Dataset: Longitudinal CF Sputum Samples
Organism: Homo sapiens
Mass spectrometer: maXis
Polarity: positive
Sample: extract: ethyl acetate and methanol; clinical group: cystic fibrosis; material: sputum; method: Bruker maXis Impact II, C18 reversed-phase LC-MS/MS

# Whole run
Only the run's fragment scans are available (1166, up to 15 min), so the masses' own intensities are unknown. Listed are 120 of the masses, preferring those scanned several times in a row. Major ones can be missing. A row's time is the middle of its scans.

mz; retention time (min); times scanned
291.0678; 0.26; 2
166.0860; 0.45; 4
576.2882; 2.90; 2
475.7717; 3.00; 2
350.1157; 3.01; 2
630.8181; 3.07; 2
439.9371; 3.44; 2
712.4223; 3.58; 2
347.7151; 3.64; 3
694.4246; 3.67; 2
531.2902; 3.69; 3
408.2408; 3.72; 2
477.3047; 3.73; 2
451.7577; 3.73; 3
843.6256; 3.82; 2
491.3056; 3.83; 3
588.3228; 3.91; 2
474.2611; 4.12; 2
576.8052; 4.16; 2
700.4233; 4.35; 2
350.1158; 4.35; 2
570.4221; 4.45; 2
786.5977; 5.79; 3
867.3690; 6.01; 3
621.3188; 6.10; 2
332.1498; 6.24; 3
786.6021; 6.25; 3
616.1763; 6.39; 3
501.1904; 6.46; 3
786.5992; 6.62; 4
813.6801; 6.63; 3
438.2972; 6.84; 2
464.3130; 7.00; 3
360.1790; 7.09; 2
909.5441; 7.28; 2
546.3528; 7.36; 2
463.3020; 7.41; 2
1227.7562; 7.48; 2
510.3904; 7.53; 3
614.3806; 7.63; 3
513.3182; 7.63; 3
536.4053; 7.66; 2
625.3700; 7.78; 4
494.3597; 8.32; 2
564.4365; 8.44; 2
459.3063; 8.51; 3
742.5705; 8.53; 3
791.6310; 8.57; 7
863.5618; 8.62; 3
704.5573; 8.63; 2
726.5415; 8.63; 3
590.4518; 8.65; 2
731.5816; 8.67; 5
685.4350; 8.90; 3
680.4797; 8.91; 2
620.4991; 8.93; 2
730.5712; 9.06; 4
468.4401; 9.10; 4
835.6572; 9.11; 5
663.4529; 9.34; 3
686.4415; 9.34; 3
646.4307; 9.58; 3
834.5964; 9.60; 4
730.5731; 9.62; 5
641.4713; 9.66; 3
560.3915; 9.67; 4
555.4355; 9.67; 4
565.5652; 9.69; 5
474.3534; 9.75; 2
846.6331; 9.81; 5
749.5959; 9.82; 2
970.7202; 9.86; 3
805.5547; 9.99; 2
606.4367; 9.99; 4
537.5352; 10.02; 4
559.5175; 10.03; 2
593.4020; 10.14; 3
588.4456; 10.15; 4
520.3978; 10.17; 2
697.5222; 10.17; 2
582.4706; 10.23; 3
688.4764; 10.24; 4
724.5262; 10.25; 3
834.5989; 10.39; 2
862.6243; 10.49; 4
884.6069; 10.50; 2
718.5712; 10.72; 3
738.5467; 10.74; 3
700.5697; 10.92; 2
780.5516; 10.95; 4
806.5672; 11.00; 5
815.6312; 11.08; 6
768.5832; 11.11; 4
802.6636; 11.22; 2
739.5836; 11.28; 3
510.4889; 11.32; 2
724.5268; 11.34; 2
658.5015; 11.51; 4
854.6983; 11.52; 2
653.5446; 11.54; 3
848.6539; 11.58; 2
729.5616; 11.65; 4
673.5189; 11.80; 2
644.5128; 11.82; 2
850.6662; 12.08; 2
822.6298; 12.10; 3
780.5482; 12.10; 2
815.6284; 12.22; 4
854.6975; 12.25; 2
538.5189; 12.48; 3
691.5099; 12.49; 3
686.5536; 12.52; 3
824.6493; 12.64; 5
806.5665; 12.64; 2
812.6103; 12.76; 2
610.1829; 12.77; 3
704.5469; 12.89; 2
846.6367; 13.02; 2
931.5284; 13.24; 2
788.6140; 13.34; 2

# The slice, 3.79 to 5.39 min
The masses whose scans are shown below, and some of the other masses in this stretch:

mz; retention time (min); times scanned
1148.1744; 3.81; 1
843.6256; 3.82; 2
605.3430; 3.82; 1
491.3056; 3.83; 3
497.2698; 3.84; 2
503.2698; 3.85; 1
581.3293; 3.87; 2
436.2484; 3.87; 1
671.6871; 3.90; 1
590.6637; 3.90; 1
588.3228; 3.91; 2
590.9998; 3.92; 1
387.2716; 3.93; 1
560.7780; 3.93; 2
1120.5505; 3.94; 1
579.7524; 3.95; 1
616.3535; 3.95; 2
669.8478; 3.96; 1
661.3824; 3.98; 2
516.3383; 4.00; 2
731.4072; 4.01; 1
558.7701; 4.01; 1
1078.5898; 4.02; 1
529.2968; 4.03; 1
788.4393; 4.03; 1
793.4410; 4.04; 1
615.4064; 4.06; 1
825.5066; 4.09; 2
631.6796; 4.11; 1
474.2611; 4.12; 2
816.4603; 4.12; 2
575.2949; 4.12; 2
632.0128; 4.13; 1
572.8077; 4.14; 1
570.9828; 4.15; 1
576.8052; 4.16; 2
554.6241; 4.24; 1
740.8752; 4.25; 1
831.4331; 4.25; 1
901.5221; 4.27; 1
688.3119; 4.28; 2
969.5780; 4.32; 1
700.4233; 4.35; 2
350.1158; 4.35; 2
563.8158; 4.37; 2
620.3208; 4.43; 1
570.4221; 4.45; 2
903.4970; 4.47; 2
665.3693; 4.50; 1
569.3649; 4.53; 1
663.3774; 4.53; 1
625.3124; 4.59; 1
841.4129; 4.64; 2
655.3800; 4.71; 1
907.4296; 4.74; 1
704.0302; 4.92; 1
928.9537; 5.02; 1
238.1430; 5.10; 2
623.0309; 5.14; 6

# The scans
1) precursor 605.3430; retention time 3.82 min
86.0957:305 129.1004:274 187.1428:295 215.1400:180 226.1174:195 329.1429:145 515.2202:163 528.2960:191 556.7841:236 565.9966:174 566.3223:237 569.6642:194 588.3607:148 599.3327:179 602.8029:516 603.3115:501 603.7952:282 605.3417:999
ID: Low-mass fragments fit 86.0957 C5H12N+. Commonly read as 86.0957 (leucine or isoleucine immonium), though other structures fit.

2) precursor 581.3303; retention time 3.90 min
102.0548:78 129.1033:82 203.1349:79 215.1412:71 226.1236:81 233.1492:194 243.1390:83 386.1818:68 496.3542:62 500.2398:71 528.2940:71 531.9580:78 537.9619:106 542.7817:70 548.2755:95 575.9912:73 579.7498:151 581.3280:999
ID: Low-mass fragments fit 102.0548 C4H8NO2+.

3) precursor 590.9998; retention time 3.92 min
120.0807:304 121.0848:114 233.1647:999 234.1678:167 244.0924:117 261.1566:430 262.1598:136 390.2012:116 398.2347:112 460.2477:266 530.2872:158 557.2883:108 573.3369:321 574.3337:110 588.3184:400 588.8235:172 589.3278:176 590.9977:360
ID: Low-mass fragments fit 120.0807 C8H10N+. Commonly read as 120.0807 (phenylalanine immonium), though other structures fit.

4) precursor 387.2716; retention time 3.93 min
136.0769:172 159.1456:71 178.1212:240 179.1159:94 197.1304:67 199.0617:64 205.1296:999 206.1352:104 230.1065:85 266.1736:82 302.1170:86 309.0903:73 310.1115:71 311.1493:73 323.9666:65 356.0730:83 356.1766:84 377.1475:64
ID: Composition C20H36N4NaO2+; not identified further. A better scan would help confirm this.

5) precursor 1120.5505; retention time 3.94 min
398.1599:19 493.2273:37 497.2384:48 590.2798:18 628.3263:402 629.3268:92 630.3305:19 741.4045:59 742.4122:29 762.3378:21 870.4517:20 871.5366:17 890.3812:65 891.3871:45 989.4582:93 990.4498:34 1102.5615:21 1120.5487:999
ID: Best ion formula, uncertain: C53H86NO24+.
Peak assignments: m/z 398.1599 C22H24NO6+ | m/z 493.2273 C22H37O12+ | m/z 497.2384 C25H37O10+ | m/z 741.4045 C38H61O14+ | m/z 762.3378 C31H56NO20+ | m/z 870.4517 C36H72NO22+ | m/z 871.5366 C46H79O15+ | m/z 890.3812 C37H64NO23+ | m/z 891.3871 C41H63O21+ | m/z 989.4582 C47H73O22+ (C6H13NO2 lost) | m/z 990.4498 C46H72NO22+ (C7H14O2 lost) | m/z 1120.5487 C53H86NO24+ (precursor)

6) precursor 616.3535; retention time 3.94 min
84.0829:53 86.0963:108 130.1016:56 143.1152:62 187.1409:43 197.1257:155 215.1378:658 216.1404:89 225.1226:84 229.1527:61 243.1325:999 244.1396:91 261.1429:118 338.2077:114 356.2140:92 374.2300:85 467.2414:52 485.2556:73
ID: C28H50N5O10+; most likely C28H49N5O10 as [M+H]+. No structure assigned.
Peak assignments: m/z 86.0963 C5H12N+ | m/z 215.1378 C10H19N2O3+ | m/z 225.1226 C11H17N2O3+ | m/z 244.1396 C9H18N5O3+ | m/z 338.2077 C17H28N3O4+ | m/z 356.2140 C12H30N5O7+

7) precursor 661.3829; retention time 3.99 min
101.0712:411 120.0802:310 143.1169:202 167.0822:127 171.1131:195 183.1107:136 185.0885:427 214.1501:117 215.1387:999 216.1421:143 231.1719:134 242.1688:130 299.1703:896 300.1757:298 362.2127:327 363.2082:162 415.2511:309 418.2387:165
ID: Low-mass fragments fit 120.0802 C8H10N+, 101.0712 C4H9N2O+. Commonly read as 120.0802 (phenylalanine immonium), though other structures fit.

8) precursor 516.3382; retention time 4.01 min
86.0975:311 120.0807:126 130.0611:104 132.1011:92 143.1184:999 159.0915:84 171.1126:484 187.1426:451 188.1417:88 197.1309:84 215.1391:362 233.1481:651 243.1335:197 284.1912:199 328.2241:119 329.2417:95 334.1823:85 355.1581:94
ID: C24H46N5O7+; most likely C24H45N5O7 as [M+H]+. No structure assigned.
Peak assignments: m/z 120.0807 C8H10N+ | m/z 130.0611 C4H8N3O2+ | m/z 132.1011 C6H14NO2+ | m/z 143.1184 C7H15N2O+ | m/z 159.0915 C10H11N2+ | m/z 171.1126 C8H15N2O2+ | m/z 215.1391 C10H19N2O3+ | m/z 243.1335 C11H19N2O4+ | m/z 284.1912 C9H26N5O5+

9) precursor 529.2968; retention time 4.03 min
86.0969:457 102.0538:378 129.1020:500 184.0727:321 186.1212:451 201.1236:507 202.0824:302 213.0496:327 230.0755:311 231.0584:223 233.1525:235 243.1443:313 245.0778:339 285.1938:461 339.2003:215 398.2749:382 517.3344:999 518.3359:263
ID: Low-mass fragments fit 129.1020 C6H13N2O+, 86.0969 C5H12N+.

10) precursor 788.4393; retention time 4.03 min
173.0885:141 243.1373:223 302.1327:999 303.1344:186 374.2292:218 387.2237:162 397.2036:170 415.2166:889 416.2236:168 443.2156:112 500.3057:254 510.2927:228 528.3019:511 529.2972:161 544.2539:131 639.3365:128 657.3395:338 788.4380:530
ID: C35H62N7O13+; most likely C35H61N7O13 as [M+H]+. No structure assigned.
Peak assignments: m/z 243.1373 C16H19O2+ | m/z 387.2237 C17H31N4O6+ | m/z 397.2036 C13H29N6O8+ | m/z 443.2156 C21H33NO9+• | m/z 544.2539 C18H38N7O12+ | m/z 788.4380 C35H62N7O13+ (precursor)

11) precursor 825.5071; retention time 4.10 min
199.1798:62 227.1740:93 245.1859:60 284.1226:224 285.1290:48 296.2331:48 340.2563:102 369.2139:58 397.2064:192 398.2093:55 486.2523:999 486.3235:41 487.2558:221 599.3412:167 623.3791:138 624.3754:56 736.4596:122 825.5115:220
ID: Best ion formula, uncertain: C39H69N8O11+.
Peak assignments: m/z 199.1798 C11H23N2O+ | m/z 245.1859 C12H25N2O3+ | m/z 284.1226 C12H18N3O5+ | m/z 296.2331 C16H30N3O2+ | m/z 340.2563 C16H32N6O2+• | m/z 486.3235 C18H44N7O8+ | m/z 736.4596 C36H62N7O9+ (C3H7NO2 lost) | m/z 825.5115 C39H69N8O11+ (precursor)

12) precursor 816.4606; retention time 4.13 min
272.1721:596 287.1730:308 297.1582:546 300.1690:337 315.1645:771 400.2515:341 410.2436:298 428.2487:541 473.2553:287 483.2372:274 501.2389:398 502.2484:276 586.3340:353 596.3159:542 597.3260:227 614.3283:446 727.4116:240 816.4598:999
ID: Best ion formula, uncertain: C39H62N9O10+.
Peak assignments: m/z 272.1721 C11H22N5O3+ | m/z 287.1730 C13H19N8+ | m/z 297.1582 C18H21N2O2+ | m/z 400.2515 C13H34N7O7+ | m/z 410.2436 C24H32N3O3+ | m/z 483.2372 C28H35O7+ | m/z 501.2389 C19H33N8O8+ | m/z 597.3260 C32H45N4O7+ | m/z 614.3283 C30H44N7O7+ | m/z 727.4116 C36H55N8O8+ (C3H7NO2 lost) | m/z 816.4598 C39H62N9O10+ (precursor)

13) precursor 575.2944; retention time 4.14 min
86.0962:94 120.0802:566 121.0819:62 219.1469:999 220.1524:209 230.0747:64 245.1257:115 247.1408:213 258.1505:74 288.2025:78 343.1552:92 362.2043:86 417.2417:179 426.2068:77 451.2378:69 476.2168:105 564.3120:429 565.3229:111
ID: Low-mass fragments fit 120.0802 C8H10N+, 86.0962 C5H12N+. Commonly read as 120.0802 (phenylalanine immonium), though other structures fit.

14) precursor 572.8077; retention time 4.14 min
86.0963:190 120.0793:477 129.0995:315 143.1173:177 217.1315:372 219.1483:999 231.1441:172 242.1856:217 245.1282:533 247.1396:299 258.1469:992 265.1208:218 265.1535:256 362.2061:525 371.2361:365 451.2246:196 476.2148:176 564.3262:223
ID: Low-mass fragments fit 86.0963 C5H12N+. Commonly read as 86.0963 (leucine or isoleucine immonium), though other structures fit.

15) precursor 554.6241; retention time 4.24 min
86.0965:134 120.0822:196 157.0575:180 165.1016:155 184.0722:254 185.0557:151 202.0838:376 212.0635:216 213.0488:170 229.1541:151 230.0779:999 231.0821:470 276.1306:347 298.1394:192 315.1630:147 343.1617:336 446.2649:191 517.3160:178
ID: Low-mass fragments fit 86.0965 C5H12N+.

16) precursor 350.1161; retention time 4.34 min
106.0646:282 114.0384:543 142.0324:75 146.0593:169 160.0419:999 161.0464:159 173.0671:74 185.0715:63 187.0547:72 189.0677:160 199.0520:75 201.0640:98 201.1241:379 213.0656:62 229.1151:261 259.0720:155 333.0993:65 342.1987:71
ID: C16H20N3O4S+; most likely C16H19N3O4S as [M+H]+. No structure assigned.

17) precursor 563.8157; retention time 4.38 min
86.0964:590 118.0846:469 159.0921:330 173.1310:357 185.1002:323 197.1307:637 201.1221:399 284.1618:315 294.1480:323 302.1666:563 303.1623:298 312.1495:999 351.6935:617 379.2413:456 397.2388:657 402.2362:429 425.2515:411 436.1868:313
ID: Low-mass fragments fit 159.0921 C10H11N2+, 86.0964 C5H12N+. Commonly read as 159.0921 (tryptophan immonium), 86.0964 (leucine or isoleucine immonium), though other structures fit.

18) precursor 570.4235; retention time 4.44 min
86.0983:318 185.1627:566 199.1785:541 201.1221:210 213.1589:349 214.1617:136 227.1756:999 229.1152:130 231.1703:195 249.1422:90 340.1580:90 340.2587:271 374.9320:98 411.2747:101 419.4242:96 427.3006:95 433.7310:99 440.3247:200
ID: C29H56N5O6+; most likely C29H55N5O6 as [M+H]+. No structure assigned. A better scan would help confirm this.
Peak assignments: m/z 201.1221 C9H17N2O3+ | m/z 213.1589 C11H21N2O2+ | m/z 227.1756 C12H23N2O2+ | m/z 231.1703 C11H23N2O3+ | m/z 340.2587 C18H34N3O3+ | m/z 411.2747 C23H39O6+ (C6H17N5 lost) | m/z 440.3247 C27H42N3O2+

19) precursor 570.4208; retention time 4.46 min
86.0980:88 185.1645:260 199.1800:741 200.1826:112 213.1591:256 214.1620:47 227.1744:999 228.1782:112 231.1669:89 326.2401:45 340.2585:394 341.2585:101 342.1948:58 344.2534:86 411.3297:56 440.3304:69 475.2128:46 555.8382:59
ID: C29H56N5O6+; most likely C29H55N5O6 as [M+H]+. No structure assigned.
Peak assignments: m/z 185.1645 C10H21N2O+ | m/z 199.1800 C11H23N2O+ | m/z 213.1591 C11H21N2O2+ | m/z 227.1744 C12H23N2O2+ | m/z 326.2401 C12H32N5O5+ | m/z 340.2585 C18H34N3O3+ | m/z 344.2534 C17H34N3O4+

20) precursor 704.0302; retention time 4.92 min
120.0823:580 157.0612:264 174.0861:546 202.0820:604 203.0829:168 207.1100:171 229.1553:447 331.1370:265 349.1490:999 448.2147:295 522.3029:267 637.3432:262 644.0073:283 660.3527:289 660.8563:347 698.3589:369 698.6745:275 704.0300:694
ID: Neutral losses: C2H4O2 to 644.0073.

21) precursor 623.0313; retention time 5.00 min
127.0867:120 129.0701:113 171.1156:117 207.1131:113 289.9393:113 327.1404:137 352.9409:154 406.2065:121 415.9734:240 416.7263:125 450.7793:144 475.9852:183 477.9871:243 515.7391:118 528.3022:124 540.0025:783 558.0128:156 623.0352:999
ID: Low-mass fragments fit 129.0701 C10H9+, 127.0867 C6H11N2O+.

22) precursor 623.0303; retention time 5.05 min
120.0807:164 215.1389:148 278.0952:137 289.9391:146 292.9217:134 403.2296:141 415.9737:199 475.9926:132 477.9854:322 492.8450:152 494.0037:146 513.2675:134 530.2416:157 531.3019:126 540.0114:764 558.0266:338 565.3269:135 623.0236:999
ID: Low-mass fragments fit 120.0807 C8H10N+. Commonly read as 120.0807 (phenylalanine immonium), though other structures fit.

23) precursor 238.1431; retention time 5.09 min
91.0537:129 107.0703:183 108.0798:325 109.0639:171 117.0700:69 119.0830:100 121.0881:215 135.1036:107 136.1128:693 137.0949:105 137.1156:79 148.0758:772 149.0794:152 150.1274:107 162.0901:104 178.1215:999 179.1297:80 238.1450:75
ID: C13H20NO3+; most likely C13H19NO3 as [M+H]+. No structure assigned.
Peak assignments: m/z 91.0537 C7H7+ (C6H13NO3 lost) | m/z 107.0703 C4H11O3+ (C9H9N lost) | m/z 108.0798 C7H10N+ (C6H10O3 lost) | m/z 109.0639 C7H9O+ (C6H11NO2 lost) | m/z 117.0700 C9H9+ (C4H11NO3 lost) | m/z 121.0881 C8H11N+• | m/z 135.1036 C9H13N+• | m/z 137.0949 C9H13O+ (C4H7NO2 lost) | m/z 148.0758 C9H10NO+ (C4H10O2 lost) | m/z 150.1274 C10H16N+ (C3H4O3 lost) | m/z 162.0901 C10H12NO+ (C3H8O2 lost) | m/z 178.1215 C11H16NO+ (C2H4O2 lost) | m/z 238.1450 C13H20NO3+ (precursor)

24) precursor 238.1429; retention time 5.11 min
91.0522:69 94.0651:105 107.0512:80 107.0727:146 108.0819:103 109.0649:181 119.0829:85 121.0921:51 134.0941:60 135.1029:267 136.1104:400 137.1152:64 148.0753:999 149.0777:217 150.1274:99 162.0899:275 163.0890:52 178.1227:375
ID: Neutral losses: C2H4O2 to 178.1227. Low-mass fragments fit 150.1274 C10H16N+, 109.0649 C7H9O+, 94.0651 C6H8N+.

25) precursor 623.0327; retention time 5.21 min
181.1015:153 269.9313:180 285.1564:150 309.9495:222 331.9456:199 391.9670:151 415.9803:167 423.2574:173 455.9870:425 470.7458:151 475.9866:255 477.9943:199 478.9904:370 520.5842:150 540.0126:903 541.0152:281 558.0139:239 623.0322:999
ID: No confident match or formula.

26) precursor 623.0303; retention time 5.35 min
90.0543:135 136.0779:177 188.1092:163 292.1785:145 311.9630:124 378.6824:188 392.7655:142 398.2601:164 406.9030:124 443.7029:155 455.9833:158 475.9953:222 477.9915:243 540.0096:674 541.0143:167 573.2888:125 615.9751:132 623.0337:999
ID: Low-mass fragments fit 90.0543 C3H8NO2+.

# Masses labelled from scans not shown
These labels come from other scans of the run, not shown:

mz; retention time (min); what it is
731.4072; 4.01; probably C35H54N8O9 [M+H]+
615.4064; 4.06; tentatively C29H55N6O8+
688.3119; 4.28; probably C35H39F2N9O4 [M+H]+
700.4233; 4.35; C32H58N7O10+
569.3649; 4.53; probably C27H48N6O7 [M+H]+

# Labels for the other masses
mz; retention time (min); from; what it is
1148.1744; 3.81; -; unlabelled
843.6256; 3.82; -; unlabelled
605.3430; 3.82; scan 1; unlabelled
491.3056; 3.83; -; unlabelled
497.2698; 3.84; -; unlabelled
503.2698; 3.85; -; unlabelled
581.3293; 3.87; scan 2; unlabelled
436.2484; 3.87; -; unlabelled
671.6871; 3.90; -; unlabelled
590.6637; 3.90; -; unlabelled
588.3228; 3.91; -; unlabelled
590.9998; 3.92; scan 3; unlabelled
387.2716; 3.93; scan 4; probably C20H36N4NaO2+
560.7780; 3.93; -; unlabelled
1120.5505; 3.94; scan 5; tentatively C53H86NO24+
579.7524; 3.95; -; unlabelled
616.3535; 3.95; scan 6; probably C28H49N5O10 [M+H]+
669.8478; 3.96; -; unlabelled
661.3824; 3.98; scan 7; unlabelled
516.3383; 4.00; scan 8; probably C24H45N5O7 [M+H]+
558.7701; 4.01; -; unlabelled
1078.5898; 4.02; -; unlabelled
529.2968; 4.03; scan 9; unlabelled
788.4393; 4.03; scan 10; probably C35H61N7O13 [M+H]+
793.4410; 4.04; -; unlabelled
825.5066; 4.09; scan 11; tentatively C39H69N8O11+
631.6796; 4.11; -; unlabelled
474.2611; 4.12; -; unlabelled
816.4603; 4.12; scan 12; tentatively C39H62N9O10+
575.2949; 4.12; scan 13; unlabelled
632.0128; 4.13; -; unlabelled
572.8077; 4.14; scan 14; unlabelled
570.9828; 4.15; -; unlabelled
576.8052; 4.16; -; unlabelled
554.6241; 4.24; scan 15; unlabelled
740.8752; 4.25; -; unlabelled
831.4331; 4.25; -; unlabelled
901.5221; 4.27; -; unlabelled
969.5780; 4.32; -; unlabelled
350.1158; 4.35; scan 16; probably C16H19N3O4S [M+H]+
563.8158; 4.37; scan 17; unlabelled
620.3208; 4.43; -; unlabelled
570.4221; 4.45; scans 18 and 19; probably C29H55N5O6 [M+H]+
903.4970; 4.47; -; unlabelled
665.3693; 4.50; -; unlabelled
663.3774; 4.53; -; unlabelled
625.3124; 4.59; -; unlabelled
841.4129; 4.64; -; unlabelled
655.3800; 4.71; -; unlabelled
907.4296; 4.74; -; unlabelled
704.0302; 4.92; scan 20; unlabelled
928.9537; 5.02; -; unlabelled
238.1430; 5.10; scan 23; probably C13H19NO3 [M+H]+
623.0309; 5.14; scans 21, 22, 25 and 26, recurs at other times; unlabelled (perhaps background, or a peak's tail)